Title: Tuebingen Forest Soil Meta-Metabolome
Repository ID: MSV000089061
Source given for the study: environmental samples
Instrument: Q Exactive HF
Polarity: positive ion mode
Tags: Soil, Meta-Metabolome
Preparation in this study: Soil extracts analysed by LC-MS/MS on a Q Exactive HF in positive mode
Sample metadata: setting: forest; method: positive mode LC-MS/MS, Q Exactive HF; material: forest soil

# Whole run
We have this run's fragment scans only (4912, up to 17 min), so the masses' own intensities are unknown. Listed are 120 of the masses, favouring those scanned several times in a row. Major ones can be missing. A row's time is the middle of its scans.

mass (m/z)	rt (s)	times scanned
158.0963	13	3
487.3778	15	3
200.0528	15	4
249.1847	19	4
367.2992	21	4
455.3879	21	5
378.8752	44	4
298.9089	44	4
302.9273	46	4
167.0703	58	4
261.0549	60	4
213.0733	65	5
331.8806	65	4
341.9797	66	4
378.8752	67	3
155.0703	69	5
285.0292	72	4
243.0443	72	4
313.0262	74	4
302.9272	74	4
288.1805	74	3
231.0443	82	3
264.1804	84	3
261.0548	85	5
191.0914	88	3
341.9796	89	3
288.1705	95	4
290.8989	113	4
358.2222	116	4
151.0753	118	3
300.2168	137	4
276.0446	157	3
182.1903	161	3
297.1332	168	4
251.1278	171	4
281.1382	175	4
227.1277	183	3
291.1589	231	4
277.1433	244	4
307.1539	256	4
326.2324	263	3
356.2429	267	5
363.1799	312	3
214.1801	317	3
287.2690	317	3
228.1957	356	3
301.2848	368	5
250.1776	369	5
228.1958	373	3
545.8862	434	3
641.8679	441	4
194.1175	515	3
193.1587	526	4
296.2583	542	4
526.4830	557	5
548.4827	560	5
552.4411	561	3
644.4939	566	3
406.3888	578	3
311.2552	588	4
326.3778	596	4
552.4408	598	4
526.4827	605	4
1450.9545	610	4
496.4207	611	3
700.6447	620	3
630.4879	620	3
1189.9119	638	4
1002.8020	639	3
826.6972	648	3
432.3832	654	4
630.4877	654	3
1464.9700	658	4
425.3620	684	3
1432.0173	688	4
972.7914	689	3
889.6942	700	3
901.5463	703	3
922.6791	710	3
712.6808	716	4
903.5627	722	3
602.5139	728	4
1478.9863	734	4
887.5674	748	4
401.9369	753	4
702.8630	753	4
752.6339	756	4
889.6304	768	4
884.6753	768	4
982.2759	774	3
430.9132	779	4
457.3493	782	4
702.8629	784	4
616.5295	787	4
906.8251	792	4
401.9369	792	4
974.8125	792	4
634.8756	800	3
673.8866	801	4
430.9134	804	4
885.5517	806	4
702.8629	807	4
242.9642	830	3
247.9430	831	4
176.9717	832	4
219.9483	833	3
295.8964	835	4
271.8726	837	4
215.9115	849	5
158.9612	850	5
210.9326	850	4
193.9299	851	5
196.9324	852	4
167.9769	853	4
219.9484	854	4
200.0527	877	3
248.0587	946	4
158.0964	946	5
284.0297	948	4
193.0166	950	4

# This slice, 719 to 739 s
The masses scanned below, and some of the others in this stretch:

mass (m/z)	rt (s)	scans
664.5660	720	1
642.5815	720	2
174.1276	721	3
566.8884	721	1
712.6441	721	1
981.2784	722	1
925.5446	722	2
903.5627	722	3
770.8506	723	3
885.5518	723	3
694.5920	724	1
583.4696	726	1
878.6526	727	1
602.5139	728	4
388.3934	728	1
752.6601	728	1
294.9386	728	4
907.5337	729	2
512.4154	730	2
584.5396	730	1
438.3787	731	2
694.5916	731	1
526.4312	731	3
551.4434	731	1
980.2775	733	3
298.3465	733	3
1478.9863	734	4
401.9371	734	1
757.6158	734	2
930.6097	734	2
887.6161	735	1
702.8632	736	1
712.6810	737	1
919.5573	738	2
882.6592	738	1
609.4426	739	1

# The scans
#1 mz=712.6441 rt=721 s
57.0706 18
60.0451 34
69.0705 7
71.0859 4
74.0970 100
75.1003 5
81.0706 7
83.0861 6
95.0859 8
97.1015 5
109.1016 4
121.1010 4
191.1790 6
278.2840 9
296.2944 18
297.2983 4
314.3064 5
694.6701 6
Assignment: Ion formula probably C43H86NO6+. Confidence 0.54.
Assigned peaks:
57.0706: C4H9+
69.0705: C5H9+
71.0859: C5H11+
81.0706: C6H9+
83.0861: C6H11+
95.0859: C7H11+
97.1015: C7H13+
109.1016: C8H13+
191.1790: C14H23+
278.2840: C19H36N+
296.2944: C19H38NO+
314.3064: C19H40NO2+

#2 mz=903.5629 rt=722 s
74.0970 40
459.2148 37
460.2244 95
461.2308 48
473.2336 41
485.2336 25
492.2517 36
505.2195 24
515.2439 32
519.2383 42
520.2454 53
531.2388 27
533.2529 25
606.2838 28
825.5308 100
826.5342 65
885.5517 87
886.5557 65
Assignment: Tentatively C=Cc1c(C)c2cc3nc(c4c5nc(cc6[nH]c(cc1[nH]2)c(C)c6CC)C(C)=C5C(=O)OC4(O)C(=O)OC)C(CCC(=O)OCC=C(C)CCCC(C)CCCC(C)CCCC(C)C)C3C or a related isomer (C55H74N4O7, [M+H]+). Confidence 0.54. Class: Tetrapyrroles and derivatives. A better scan would help confirm this.
Assigned peaks:
74.0970: C4H12N+
459.2148: C24H31N2O7+
460.2244: C27H30N3O4+
461.2308: C27H31N3O4+•
519.2383: C31H35O7+
520.2454: C29H34N3O6+
606.2838: C36H38N4O5+•
885.5517: C55H73N4O6+ (loss of H2O)

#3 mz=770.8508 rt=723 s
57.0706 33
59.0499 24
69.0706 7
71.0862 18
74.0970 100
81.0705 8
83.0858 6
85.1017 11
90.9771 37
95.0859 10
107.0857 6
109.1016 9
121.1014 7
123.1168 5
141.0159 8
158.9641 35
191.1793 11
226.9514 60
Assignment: By mass alone: 123.1168 C9H15+, 109.1016 C8H13+, 107.0857 C8H11+, 95.0859 C7H11+, 85.1017 C6H13+, 83.0858 C6H11+, 81.0705 C6H9+, 74.0970 C4H12N+. No confident formula. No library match.

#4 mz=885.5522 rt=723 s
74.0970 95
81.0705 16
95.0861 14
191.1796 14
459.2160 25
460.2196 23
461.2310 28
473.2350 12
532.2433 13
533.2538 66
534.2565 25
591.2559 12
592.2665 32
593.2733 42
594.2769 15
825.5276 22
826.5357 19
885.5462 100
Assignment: Elutes with scan 2, and together they fit one molecule, C55H74N4O7, as [M+H]+ there and [M+H-H2O]+ here. Going by this scan only: By mass alone: 95.0861 C7H11+, 81.0705 C6H9+, 74.0970 C4H12N+. No confident formula. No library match.

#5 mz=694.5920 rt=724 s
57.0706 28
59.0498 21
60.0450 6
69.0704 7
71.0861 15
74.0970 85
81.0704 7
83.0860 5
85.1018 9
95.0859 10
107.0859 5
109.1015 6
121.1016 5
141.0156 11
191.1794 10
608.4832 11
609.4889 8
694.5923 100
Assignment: By mass alone: 109.1015 C8H13+, 107.0859 C8H11+, 95.0859 C7H11+, 83.0860 C6H11+, 81.0704 C6H9+, 74.0970 C4H12N+, 71.0861 C5H11+, 69.0704 C5H9+. No confident formula. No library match.

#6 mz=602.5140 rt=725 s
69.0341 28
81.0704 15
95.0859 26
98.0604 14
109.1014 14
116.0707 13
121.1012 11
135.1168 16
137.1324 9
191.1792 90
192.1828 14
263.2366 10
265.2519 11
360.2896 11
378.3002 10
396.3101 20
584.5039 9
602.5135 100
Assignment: Ion formula probably C38H68NO4+. Confidence 0.84.
Assigned peaks:
69.0341: C4H5O+
81.0704: C6H9+
95.0859: C7H11+
98.0604: C5H8NO+
109.1014: C8H13+
116.0707: C5H10NO2+
135.1168: C10H15+
137.1324: C10H17+
191.1792: C14H23+
263.2366: C18H31O+
360.2896: C23H38NO2+
378.3002: C23H40NO3+
584.5039: C38H66NO3+ (loss of H2O)
602.5135: C38H68NO4+ (precursor)

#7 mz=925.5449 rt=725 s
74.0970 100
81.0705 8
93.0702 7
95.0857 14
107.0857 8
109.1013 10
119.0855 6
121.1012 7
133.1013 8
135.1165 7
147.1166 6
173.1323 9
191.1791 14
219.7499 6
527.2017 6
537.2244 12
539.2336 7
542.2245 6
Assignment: Appears at about the same time as scan 2, and together they fit one molecule, C55H74N4O7, as [M+H]+ there and [M+Na]+ here. The ion is then C55H74N4NaO7+.
Assigned peaks:
74.0970: C4H12N+
81.0705: C6H9+
93.0702: C7H9+
95.0857: C7H11+
107.0857: C8H11+
109.1013: C8H13+
119.0855: C9H11+
135.1165: C10H15+
147.1166: C11H15+
173.1323: C13H17+
191.1791: C14H23+
539.2336: C36H31N2O3+

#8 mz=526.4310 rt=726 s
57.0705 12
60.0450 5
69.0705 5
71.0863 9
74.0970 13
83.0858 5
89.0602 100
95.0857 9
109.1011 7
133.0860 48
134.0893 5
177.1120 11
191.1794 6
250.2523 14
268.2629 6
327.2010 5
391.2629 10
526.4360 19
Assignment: Ion formula probably C27H60NO8+. Confidence 0.62.
Assigned peaks:
57.0705: C4H9+
69.0705: C5H9+
71.0863: C5H11+
83.0858: C6H11+
95.0857: C7H11+
109.1011: C8H13+
191.1794: C14H23+
526.4360: C27H60NO8+ (precursor)
Ranked candidates for C27H56O8 [M+NH4]+:
CCCCCCCCCCCCCOCCOCCOCCOCCOCCOCCOCCO: 0.24
CC(C)CCCCCCCCCCOCCOCCOCCOCCOCCOCCOCCO: 0.03
CCCCCCCCCCCC(C)OCCOCCOCCOCCOCCOCCOCCO (in silico): 0.03
something else: 0.70

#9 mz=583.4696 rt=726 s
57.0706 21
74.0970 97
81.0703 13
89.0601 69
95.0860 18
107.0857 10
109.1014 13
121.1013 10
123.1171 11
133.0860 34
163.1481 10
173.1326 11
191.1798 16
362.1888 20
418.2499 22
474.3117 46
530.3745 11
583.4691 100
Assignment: By mass alone: 173.1326 C13H17+, 163.1481 C12H19+, 123.1171 C9H15+, 109.1014 C8H13+, 107.0857 C8H11+, 95.0860 C7H11+, 89.0601 C4H9O2+, 81.0703 C6H9+, 74.0970 C4H12N+. Often a marker: 89.0601 (polyethylene glycol unit); isomers are possible. No confident formula. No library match.

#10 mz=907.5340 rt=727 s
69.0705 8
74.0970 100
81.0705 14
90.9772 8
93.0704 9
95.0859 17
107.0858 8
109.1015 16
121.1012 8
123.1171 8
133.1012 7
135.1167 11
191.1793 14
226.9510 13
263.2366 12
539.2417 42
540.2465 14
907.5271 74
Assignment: By mass alone: 135.1167 C10H15+, 123.1171 C9H15+, 109.1015 C8H13+, 107.0858 C8H11+, 95.0859 C7H11+, 93.0704 C7H9+, 81.0705 C6H9+, 74.0970 C4H12N+, 69.0705 C5H9+. No confident formula. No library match.

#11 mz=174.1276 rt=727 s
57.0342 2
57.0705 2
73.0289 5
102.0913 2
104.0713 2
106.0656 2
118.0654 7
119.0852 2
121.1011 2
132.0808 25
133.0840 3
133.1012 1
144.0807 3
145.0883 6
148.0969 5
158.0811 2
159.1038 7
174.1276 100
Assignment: Ion C12H16N+, likely [M+H]+ of C12H15N; structure open. Confidence 0.90.
Assigned peaks:
57.0705: C4H9+
106.0656: C7H8N+ (loss of C5H8)
118.0654: C8H8N+ (loss of C4H8)
119.0852: C9H11+ (loss of C3H5N)
132.0808: C9H10N+ (loss of C3H6)
144.0807: C10H10N+ (loss of C2H6)
145.0883: C10H11N+•
159.1038: C11H13N+•
174.1276: C12H16N+ (precursor)
Ranked candidates for C12H15N [M+H]+:
2,2,4-Trimethyl-1,2-dihydroquinoline, CC1=CC(C)(C)Nc2ccccc21: 0.30
something else: 0.70

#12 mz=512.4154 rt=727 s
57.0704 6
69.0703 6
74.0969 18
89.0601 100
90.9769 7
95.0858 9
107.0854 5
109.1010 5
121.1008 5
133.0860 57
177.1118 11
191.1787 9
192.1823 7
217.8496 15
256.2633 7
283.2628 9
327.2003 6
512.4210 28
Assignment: Tentatively Dodecylheptaglycol, CCCCCCCCCCCCOCCOCCOCCOCCOCCOCCOCCO or a related isomer (C26H54O8, [M+NH4]+). Confidence 0.55. Class: Organooxygen compounds.
Assigned peaks:
57.0704: C4H9+
69.0703: C5H9+
89.0601: C4H9O2+
95.0858: C7H11+
107.0854: C8H11+
109.1010: C8H13+
177.1118: C8H17O4+
256.2633: C16H34NO+
512.4210: C26H58NO8+ (precursor)

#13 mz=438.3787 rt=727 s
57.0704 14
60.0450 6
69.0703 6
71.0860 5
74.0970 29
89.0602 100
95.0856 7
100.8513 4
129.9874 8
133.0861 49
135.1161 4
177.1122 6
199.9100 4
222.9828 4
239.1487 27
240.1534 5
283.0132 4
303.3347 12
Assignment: Composition C23H52NO6+; not identified further. Confidence 0.97. Class: Organooxygen compounds.
Assigned peaks:
57.0704: C4H9+
69.0703: C5H9+
71.0860: C5H11+
95.0856: C7H11+
239.1487: C10H23O6+

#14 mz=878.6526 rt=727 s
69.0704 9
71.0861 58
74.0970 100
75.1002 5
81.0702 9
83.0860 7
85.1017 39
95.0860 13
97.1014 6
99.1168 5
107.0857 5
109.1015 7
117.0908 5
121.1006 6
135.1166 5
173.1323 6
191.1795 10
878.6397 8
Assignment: By mass alone: 117.0908 C6H13O2+, 109.1015 C8H13+, 99.1168 C7H15+, 97.1014 C7H13+, 95.0860 C7H11+, 85.1017 C6H13+, 83.0860 C6H11+, 81.0702 C6H9+, 74.0970 C4H12N+, 71.0861 C5H11+, 69.0704 C5H9+. No confident formula. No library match.

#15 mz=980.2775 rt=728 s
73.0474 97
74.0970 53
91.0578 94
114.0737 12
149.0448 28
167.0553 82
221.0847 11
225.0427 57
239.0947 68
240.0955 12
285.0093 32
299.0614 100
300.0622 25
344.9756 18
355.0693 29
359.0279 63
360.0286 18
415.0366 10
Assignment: Reads as siloxane background ion. Confidence 0.95.

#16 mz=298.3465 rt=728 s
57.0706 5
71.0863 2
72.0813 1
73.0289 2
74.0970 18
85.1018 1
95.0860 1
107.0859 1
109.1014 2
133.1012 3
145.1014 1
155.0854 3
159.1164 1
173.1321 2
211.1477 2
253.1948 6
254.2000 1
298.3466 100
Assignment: Composition C20H44N+; not identified further. Confidence 0.96. Class: Organonitrogen compounds.
Assigned peaks:
57.0706: C4H9+
71.0863: C5H11+
72.0813: C4H10N+
74.0970: C4H12N+
85.1018: C6H13+
298.3466: C20H44N+ (precursor)

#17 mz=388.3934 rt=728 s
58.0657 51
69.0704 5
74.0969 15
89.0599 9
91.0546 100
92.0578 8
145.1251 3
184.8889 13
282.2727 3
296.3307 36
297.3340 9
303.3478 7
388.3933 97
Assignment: N-Benzyldimethylstearyl ammonium, CCCCCCCCCCCCCCCCCC[N+](C)(C)Cc1ccccc1 or a close isomer (C27H50N, [M]+). Confidence 0.94. Class: Benzene and substituted derivatives.
Assigned peaks:
58.0657: C3H8N+
69.0704: C5H9+
74.0969: C4H12N+
91.0546: C7H7+
388.3933: C27H50N+ (precursor)

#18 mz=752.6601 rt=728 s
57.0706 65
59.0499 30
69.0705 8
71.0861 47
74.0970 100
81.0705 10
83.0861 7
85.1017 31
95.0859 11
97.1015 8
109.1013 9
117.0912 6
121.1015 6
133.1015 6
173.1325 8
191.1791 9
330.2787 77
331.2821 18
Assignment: Ion formula probably C42H90NO9+. Confidence 0.83. Class: Organooxygen compounds.
Assigned peaks:
57.0706: C4H9+
59.0499: C3H7O+
69.0705: C5H9+
71.0861: C5H11+
81.0705: C6H9+
83.0861: C6H11+
85.1017: C6H13+
95.0859: C7H11+
97.1015: C7H13+
109.1013: C8H13+
117.0912: C6H13O2+
173.1325: C13H17+
191.1791: C14H23+

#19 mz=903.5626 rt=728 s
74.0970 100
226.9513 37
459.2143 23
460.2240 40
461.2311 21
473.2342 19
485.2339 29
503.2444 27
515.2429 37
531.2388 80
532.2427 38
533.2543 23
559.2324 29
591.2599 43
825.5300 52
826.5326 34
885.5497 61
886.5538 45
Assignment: Ion formula probably C55H75N4O7+. This spectrum alone may not be enough to confirm it. Confidence 0.67.
Assigned peaks:
74.0970: C4H12N+
459.2143: C24H31N2O7+
460.2240: C27H30N3O4+
461.2311: C27H31N3O4+•
515.2429: C32H35O6+
559.2324: C31H33N3O7+•
591.2599: C35H35N4O5+
825.5300: C50H71N3O7+•

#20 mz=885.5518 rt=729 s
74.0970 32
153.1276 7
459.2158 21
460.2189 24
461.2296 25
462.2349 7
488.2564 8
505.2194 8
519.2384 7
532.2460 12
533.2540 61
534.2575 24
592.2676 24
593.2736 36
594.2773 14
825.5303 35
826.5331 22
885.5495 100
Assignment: Appears at about the same time as scan 2, and the two masses fit one molecule, C55H74N4O7, as [M+H]+ there and [M+H-H2O]+ here. The ion is then C55H73N4O6+.
Assigned peaks:
74.0970: C4H12N+
153.1276: C10H17O+
459.2158: C27H29N3O4+•
460.2189: C36H28+•
519.2384: C29H33N3O6+•
532.2460: C30H34N3O6+
533.2540: C30H35N3O6+•
592.2676: C35H36N4O5+•
885.5495: C55H73N4O6+ (precursor)
Ranked candidates for C55H72N4O6 [M+H]+:
Pheophytin-b, C=Cc1c(C)c2cc3nc(c4c5[nH]c(cc6nc(cc1[nH]2)C(C=O)=C6CC)c(C)c5C(=O)C4C(=O)OC)C(CCC(=O)OCC=C(C)CCCC(C)CCCC(C)CCCC(C)C)C3C: 0.11
C=CC1=C(C)C2=NC1=CC1=NC(=CC3=NC4=C(C5=NC(=C2)C(C)C5CCC(=O)OCC=C(C)CCCC(C)CCCC(C)CCCC(C)C)C(O)(C(=O)OC)C(=O)C4=C3C)C(CC)=C1C: 0.06
CCC1=C(C)c2cc3[nH]c(cc4nc(c5c6[nH]c(cc1n2)c(C)c6C(O)=C5C(=O)OC)C(CCC(=O)OCC=C(C)CCCC(C)CCCC(C)CCCC(C)C)=C4C)c(C)c3C(C)=O: 0.05
C=CC1=C(C=O)c2cc3[nH]c(c4c5[nH]c(cc6nc(cc1n2)C(C)=C6CC)c(C)c5C(O)=C4C(=O)OC)C(CCC(=O)OCC=C(C)CCCC(C)CCCC(C)CCCC(C)C)C3C: 0.03
something else: 0.75

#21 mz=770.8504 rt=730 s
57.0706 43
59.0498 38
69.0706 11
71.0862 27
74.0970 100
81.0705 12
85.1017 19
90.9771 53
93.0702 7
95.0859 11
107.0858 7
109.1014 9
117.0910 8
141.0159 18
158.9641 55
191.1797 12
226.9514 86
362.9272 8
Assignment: By mass alone: 117.0910 C6H13O2+, 109.1014 C8H13+, 107.0858 C8H11+, 95.0859 C7H11+, 93.0702 C7H9+, 85.1017 C6H13+, 81.0705 C6H9+, 74.0970 C4H12N+. No confident formula. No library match.

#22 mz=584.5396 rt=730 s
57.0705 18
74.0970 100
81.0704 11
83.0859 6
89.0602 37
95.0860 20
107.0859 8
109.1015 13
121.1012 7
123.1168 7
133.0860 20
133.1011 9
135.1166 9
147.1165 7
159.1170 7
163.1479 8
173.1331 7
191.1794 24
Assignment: By mass alone: 173.1331 C13H17+, 159.1170 C12H15+, 135.1166 C10H15+, 123.1168 C9H15+, 109.1015 C8H13+, 107.0859 C8H11+, 95.0860 C7H11+, 89.0602 C4H9O2+, 83.0859 C6H11+, 81.0704 C6H9+, 74.0970 C4H12N+. Often a marker: 89.0602 (polyethylene glycol unit); isomers are possible. No confident formula. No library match.

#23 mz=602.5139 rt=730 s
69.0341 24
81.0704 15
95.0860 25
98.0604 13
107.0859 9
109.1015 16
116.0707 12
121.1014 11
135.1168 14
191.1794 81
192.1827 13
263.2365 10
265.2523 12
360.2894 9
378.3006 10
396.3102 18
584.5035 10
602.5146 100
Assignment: Ion formula probably C38H68NO4+. Confidence 0.84.
Assigned peaks:
69.0341: C4H5O+
81.0704: C6H9+
95.0860: C7H11+
98.0604: C5H8NO+
107.0859: C8H11+
109.1015: C8H13+
116.0707: C5H10NO2+
135.1168: C10H15+
191.1794: C14H23+
263.2365: C18H31O+
265.2523: C18H33O+
360.2894: C23H38NO2+
378.3006: C23H40NO3+
584.5035: C38H66NO3+ (loss of H2O)
602.5146: C38H68NO4+ (precursor)

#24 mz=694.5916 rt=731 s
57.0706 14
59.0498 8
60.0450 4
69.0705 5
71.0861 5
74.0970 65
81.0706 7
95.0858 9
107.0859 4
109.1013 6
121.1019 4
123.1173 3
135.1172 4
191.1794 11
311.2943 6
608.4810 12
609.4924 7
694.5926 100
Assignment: By mass alone: 135.1172 C10H15+, 123.1173 C9H15+, 109.1013 C8H13+, 107.0859 C8H11+, 95.0858 C7H11+, 74.0970 C4H12N+, 71.0861 C5H11+, 69.0705 C5H9+. Tentative formulas, best first: C49H76NO+, score 0.25. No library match.

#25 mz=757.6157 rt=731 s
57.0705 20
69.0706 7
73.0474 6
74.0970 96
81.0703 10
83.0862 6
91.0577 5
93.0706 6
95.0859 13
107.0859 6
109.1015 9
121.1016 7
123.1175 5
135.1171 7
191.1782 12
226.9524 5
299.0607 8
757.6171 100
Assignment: Ion formula probably C42H86NaO9+. This ion alone may not settle the call.

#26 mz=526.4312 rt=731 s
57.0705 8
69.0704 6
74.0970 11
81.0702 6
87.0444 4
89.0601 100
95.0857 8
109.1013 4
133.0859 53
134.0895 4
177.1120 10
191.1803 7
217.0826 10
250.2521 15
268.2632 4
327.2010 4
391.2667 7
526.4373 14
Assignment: Ion formula probably C27H60NO8+. Confidence 0.62.
Assigned peaks:
57.0705: C4H9+
69.0704: C5H9+
81.0702: C6H9+
87.0444: C4H7O2+
95.0857: C7H11+
109.1013: C8H13+
191.1803: C14H23+
268.2632: C17H34NO+
327.2010: C14H31O8+
526.4373: C27H60NO8+ (precursor)
Ranked candidates for C27H56O8 [M+NH4]+:
CCCCCCCCCCCCCOCCOCCOCCOCCOCCOCCOCCO: 0.24
CC(C)CCCCCCCCCCOCCOCCOCCOCCOCCOCCOCCO: 0.03
CCCCCCCCCCCC(C)OCCOCCOCCOCCOCCOCCOCCO (in silico): 0.03
something else: 0.70

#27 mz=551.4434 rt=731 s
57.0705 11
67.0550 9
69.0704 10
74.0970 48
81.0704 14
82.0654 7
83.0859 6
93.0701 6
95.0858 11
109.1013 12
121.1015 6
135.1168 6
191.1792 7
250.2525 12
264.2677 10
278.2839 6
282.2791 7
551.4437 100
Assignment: Composition C35H60NaO3+; not identified further. Confidence 0.92. Class: Prenol lipids. This ion alone may not settle the call.
Assigned peaks:
57.0705: C4H9+
67.0550: C5H7+
69.0704: C5H9+
81.0704: C6H9+
83.0859: C6H11+
93.0701: C7H9+
95.0858: C7H11+
109.1013: C8H13+
135.1168: C10H15+
191.1792: C14H23+
551.4437: C35H60NaO3+ (precursor)

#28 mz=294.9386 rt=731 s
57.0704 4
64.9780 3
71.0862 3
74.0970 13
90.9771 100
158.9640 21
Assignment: Reads as salt cluster ion. Confidence 0.80.

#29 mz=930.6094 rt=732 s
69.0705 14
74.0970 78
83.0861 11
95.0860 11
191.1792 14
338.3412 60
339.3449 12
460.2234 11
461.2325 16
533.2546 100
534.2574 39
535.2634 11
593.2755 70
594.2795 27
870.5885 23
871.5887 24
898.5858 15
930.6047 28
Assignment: Precursor loses CH4O to 898.5858. By mass alone: 95.0860 C7H11+, 83.0861 C6H11+, 74.0970 C4H12N+. No confident formula. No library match.

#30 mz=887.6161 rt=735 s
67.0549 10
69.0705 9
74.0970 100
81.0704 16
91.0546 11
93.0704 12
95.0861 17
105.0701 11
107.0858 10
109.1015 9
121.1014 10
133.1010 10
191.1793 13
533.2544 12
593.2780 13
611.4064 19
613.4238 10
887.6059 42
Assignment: By mass alone: 109.1015 C8H13+, 107.0858 C8H11+, 105.0701 C8H9+, 95.0861 C7H11+, 93.0704 C7H9+, 91.0546 C7H7+, 81.0704 C6H9+, 74.0970 C4H12N+. No confident formula. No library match.

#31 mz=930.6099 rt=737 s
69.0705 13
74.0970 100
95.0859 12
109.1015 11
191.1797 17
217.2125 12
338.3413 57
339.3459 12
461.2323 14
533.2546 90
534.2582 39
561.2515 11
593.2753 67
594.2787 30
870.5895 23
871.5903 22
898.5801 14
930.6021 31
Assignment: Precursor loses C2H4O2 to 870.5895. By mass alone: 109.1015 C8H13+, 95.0859 C7H11+, 74.0970 C4H12N+. No confident formula. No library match.

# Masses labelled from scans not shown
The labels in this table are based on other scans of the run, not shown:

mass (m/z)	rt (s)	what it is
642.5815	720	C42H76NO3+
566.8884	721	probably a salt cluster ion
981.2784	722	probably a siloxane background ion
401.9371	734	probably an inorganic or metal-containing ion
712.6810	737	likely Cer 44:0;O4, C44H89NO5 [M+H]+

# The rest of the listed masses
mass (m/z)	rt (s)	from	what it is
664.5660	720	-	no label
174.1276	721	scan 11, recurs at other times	probably C12H15N [M+H]+ (perhaps background, or a peak's tail)
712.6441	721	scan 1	tentatively C43H86NO6+
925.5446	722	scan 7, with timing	probably [M+Na]+ of the molecule that gives 903.5627 (C55H74N4O7)
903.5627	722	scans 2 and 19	tentatively C=Cc1c(C)c2cc3nc(c4c5nc(cc6[nH]c(cc1[nH]2)c(C)c6CC)C(C)=C5C(=O)OC4(O)C(=O)OC)C(CCC(=O)OCC=C(C)CCCC(C)CCCC(C)CCCC(C)C)C3C or an isomer, C55H74N4O7 [M+H]+
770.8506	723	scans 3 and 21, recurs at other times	no label (perhaps background, or a peak's tail)
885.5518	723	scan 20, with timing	probably [M+H-H2O]+ of the molecule that gives 903.5627 (C55H74N4O7)
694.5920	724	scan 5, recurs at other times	no label (perhaps background, or a peak's tail)
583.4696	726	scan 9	no label
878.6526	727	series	probably a PEG-type polymer or detergent, one of a series 44.026 Da apart in neutral mass
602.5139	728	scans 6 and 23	tentatively C38H68NO4+
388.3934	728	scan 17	N-Benzyldimethylstearyl ammonium or an isomer, C27H50N [M]+, usually a lab contaminant
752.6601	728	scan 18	tentatively C42H90NO9+
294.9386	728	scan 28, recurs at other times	probably a salt cluster ion (perhaps background, or a peak's tail)
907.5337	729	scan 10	no label
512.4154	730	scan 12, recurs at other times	tentatively Dodecylheptaglycol or an isomer, C26H54O8 [M+NH4]+, usually a lab contaminant (perhaps background, or a peak's tail)
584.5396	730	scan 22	no label
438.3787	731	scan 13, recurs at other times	C23H52NO6+ (perhaps background, or a peak's tail)
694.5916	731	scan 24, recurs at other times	no label (perhaps background, or a peak's tail)
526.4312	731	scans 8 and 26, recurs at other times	tentatively C27H60NO8+ (perhaps background, or a peak's tail)
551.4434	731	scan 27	probably C35H60NaO3+
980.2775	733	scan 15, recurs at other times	probably a siloxane background ion (perhaps background, or a peak's tail)
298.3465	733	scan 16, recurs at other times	C20H44N+ (perhaps background, or a peak's tail)
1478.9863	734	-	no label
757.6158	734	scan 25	tentatively C42H86NaO9+
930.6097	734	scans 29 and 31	no label
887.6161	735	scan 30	no label
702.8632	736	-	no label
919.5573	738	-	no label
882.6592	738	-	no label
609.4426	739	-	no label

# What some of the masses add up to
- At 722 s, 3 masses probably come from one molecule, tentatively C=Cc1c(C)c2cc3nc(c4c5nc(cc6[nH]c(cc1[nH]2)c(C)c6CC)C(C)=C5C(=O)OC4(O)C(=O)OC)C(CCC(=O)OCC=C(C)CCCC(C)CCCC(C)CCCC(C)C)C3C or an isomer (C55H74N4O7): 903.5627 [M+H]+, 925.5446 [M+Na]+ and 885.5518 [M+H-H2O]+.